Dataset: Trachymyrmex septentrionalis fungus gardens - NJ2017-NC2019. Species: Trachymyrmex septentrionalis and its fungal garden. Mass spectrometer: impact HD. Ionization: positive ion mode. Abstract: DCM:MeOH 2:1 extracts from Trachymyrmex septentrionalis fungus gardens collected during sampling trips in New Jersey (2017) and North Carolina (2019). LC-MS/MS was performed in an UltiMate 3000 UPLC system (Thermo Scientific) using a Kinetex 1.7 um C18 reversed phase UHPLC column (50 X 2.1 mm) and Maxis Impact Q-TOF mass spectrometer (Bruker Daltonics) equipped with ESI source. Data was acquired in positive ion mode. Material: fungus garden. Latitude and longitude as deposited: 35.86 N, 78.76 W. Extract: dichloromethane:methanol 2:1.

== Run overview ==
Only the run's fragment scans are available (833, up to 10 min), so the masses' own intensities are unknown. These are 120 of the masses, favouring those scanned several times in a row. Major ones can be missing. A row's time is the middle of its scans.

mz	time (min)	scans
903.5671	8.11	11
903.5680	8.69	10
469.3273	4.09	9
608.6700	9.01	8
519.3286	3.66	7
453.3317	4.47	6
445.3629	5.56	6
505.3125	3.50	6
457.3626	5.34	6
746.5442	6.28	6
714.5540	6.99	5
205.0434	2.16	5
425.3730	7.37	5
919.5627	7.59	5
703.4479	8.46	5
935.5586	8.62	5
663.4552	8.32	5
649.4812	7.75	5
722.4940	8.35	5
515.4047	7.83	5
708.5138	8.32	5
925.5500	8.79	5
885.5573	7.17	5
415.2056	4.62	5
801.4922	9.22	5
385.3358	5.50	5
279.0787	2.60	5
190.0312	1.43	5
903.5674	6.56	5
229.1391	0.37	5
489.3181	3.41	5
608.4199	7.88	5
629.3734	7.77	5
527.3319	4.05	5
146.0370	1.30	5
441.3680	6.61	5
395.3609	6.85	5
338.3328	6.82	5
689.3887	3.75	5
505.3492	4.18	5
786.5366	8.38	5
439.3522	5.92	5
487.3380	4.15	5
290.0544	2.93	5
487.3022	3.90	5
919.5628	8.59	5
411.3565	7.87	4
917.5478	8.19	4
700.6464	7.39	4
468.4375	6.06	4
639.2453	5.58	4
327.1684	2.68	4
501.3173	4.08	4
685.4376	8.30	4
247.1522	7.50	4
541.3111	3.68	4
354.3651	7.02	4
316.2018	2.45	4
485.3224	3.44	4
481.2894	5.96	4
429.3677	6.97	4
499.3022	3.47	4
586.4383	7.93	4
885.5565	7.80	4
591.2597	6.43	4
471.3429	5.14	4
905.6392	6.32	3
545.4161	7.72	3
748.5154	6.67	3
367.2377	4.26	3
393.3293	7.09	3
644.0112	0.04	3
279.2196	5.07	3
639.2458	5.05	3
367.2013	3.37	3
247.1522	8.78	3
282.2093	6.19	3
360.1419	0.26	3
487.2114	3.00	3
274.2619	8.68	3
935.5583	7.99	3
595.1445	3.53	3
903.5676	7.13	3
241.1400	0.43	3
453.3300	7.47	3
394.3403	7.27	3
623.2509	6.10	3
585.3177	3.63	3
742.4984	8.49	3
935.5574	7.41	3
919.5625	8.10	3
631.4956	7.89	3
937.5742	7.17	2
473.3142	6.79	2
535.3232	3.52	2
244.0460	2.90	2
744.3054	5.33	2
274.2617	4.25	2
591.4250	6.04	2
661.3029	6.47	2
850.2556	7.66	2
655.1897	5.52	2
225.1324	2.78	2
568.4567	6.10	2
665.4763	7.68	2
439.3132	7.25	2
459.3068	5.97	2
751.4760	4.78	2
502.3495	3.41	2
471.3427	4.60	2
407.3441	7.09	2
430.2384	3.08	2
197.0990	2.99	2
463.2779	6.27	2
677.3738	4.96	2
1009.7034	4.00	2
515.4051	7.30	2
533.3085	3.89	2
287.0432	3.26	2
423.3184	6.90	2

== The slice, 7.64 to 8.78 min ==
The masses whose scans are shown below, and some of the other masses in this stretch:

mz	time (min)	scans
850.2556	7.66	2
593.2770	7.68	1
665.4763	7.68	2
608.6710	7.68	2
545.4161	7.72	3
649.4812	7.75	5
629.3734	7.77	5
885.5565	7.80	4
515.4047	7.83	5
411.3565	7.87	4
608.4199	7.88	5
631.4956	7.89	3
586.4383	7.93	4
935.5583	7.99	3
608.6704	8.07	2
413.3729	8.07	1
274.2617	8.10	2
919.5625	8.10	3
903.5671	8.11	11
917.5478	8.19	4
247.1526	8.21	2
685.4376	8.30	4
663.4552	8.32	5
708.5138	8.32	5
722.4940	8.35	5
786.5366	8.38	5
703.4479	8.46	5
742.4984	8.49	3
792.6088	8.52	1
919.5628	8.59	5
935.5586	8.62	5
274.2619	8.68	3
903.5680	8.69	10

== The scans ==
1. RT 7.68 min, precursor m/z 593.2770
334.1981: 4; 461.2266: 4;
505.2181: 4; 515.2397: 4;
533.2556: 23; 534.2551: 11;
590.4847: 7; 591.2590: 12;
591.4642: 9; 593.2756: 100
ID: Tentative composition C35H37N4O5+.

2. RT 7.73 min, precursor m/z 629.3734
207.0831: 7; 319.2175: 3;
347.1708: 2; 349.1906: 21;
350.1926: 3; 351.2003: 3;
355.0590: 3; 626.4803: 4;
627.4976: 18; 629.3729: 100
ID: Tentative composition C38H55NaO4P+. This ion alone may not settle the call.

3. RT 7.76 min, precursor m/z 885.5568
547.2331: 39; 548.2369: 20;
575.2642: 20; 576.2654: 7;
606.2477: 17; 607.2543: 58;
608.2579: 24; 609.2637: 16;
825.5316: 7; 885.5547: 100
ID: Likely formula C55H72N4O6 ([M+H]+, ion C55H73N4O6+). Likely class: Tetrapyrroles and derivatives.
Assigned peaks:
  547.2331 C33H31N4O4+
  575.2642 C35H35N4O4+
  606.2477 C35H34N4O6+•
  607.2543 C35H35N4O6+
  825.5316 C53H69N4O4+
  885.5547 precursor

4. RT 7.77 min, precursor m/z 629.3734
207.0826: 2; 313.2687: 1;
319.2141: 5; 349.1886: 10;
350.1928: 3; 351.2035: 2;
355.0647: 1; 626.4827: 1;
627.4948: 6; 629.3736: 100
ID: Tentative composition C38H55NaO4P+. This ion alone may not settle the call.

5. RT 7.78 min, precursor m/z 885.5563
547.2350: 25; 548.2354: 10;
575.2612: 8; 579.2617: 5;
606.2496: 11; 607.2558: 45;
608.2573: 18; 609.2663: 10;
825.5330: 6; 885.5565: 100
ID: Likely formula C55H72N4O6 ([M+H]+, ion C55H73N4O6+). Likely class: Tetrapyrroles and derivatives.
Assigned peaks:
  547.2350 C33H31N4O4+
  607.2558 C35H35N4O6+
  885.5565 precursor

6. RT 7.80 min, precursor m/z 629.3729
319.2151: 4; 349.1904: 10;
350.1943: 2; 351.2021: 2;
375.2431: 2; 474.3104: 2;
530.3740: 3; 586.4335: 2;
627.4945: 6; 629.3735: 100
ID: Tentative composition C38H55NaO4P+. This ion alone may not settle the call.

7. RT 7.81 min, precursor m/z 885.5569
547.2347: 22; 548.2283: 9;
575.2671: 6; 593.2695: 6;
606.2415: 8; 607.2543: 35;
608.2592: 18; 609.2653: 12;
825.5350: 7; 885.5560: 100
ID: Likely formula C55H72N4O6 ([M+H]+, ion C55H73N4O6+).

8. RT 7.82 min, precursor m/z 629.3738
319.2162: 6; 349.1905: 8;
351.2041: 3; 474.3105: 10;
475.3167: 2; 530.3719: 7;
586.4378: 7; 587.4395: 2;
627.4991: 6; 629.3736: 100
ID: Tentative composition C38H55NaO4P+. This ion alone may not settle the call.

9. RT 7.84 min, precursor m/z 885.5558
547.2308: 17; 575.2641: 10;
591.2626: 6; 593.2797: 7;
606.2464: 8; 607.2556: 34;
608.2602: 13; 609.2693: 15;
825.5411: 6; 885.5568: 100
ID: Likely formula C55H72N4O6 ([M+H]+, ion C55H73N4O6+). Likely class: Tetrapyrroles and derivatives. A better scan would help confirm this.
Assigned peaks:
  575.2641 C35H35N4O4+
  591.2626 C37H37NO6+•
  606.2464 C35H34N4O6+•
  607.2556 C35H35N4O6+
  609.2693 C35H37N4O6+
  885.5568 precursor

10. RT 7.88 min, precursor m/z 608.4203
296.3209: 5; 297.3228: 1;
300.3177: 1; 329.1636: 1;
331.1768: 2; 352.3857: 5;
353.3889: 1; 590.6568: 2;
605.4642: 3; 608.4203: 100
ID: Tentative composition C36H60NNaO3P+. This ion alone may not settle the call.

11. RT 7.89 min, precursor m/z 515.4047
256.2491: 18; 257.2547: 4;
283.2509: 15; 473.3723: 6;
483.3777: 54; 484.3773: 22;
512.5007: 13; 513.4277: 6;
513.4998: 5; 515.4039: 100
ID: Precursor loses CH4O to 483.3777. Formula: undetermined. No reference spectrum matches.

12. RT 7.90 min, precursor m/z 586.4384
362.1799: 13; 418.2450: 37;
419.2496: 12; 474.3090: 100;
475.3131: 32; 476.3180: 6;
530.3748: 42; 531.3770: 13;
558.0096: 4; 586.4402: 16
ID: Tentative composition C36H61NO3P+. A better scan would help confirm this.

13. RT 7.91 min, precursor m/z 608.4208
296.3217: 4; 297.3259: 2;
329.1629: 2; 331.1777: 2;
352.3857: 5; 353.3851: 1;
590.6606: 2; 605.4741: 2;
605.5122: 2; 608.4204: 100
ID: Tentative composition C36H60NNaO3P+. This ion alone may not settle the call.

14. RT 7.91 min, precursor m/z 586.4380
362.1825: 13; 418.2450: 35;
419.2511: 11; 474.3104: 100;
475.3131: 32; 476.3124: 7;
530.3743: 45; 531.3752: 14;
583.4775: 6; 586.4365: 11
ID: Tentative composition C36H61NO3P+. A better scan would help confirm this.

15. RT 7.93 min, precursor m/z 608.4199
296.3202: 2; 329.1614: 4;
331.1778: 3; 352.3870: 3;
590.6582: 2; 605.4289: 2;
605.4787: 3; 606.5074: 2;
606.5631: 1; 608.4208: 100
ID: Tentative composition C36H60NNaO3P+. This ion alone may not settle the call.

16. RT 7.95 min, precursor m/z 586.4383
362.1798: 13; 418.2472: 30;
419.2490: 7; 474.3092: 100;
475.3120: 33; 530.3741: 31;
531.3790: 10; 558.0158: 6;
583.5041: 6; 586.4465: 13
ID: Tentative composition C36H61NO3P+. A better scan would help confirm this.

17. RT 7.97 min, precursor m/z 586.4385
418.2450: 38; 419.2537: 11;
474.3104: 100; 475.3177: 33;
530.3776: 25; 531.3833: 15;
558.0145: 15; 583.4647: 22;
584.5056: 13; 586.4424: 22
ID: Tentative composition C36H61NO3P+. A better scan would help confirm this.

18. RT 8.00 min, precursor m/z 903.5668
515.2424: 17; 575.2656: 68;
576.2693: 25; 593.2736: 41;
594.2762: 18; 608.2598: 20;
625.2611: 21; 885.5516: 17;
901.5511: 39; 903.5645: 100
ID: Tentative composition C55H75N4O7+. The call may need more than this one scan.

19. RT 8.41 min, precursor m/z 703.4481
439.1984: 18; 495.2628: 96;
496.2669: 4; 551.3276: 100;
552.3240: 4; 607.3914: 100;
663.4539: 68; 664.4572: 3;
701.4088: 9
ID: Tentative composition C42H65NaO5P+.
Assigned peaks:
  495.2628 C28H41NaO4P+
  607.3914 C38H56O4P+
  663.4539 C42H64O4P+

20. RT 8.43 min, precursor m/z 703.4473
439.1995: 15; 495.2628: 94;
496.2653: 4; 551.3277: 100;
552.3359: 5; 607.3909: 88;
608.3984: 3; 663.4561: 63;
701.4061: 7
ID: Tentative composition C42H65NaO5P+.
Assigned peaks:
  439.1995 C24H33NaO4P+
  495.2628 C28H41NaO4P+
  607.3909 C38H56O4P+

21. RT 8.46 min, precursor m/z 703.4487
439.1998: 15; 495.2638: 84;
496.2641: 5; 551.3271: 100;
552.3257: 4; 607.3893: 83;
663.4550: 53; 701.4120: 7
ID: Tentative composition C42H65NaO5P+.
Assigned peaks:
  439.1998 C24H33NaO4P+
  495.2638 C28H41NaO4P+
  663.4550 C42H64O4P+

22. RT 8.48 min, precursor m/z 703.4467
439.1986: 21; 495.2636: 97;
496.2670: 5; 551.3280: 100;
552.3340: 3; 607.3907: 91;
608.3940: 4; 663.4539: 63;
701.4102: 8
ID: Tentative composition C42H65NaO5P+.
Assigned peaks:
  495.2636 C28H41NaO4P+
  551.3280 C34H48O4P+
  607.3907 C38H56O4P+
  663.4539 C42H64O4P+

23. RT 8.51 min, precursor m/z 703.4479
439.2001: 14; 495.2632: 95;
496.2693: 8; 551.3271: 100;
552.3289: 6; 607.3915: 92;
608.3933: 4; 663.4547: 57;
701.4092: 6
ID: Tentative composition C42H65NaO5P+.
Assigned peaks:
  439.2001 C24H33NaO4P+
  495.2632 C28H41NaO4P+
  607.3915 C38H56O4P+
  663.4547 C42H64O4P+

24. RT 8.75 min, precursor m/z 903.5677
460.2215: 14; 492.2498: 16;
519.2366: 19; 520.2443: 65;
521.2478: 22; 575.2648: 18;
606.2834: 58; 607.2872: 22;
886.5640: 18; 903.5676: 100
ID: Tentative composition C55H75N4O7+. A better scan would help confirm this.
Assigned peaks:
  460.2215 C24H32N2O7+•
  492.2498 C28H34N3O5+
  520.2443 C29H34N3O6+
  575.2648 C35H35N4O4+
  903.5676 precursor

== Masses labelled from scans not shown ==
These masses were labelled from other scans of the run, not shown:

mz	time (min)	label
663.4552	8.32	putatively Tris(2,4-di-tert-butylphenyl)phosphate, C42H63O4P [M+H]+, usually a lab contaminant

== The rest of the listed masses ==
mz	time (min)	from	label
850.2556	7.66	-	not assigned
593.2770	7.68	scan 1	tentatively C35H37N4O5+
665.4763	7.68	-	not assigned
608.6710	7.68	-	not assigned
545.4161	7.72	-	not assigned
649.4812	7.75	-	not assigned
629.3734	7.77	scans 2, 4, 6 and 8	tentatively C38H55NaO4P+
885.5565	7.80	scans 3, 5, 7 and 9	probably C55H72N4O6 [M+H]+
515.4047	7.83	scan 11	not assigned
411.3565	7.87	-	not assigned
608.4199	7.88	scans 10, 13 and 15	tentatively C36H60NNaO3P+
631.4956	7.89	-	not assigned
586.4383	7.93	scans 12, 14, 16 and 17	tentatively C36H61NO3P+
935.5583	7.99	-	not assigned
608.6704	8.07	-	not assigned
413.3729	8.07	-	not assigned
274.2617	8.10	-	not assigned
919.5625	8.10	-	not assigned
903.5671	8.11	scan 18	tentatively C55H75N4O7+
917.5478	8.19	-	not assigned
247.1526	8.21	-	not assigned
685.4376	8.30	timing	probably [M+Na]+ of the molecule that gives 663.4552 (putatively Tris(2,4-di-tert-butylphenyl)phosphate), usually a lab contaminant
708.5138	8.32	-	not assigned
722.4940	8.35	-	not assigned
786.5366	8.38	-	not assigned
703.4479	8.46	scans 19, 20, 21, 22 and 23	tentatively C42H65NaO5P+
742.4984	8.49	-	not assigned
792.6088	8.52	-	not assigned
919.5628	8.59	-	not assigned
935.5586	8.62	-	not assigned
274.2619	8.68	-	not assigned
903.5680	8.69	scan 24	tentatively C55H75N4O7+

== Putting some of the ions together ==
- At 8.32 min, 2 masses probably come from one molecule, putatively Tris(2,4-di-tert-butylphenyl)phosphate (C42H63O4P), usually a lab contaminant: 663.4552 [M+H]+ and 685.4376 [M+Na]+.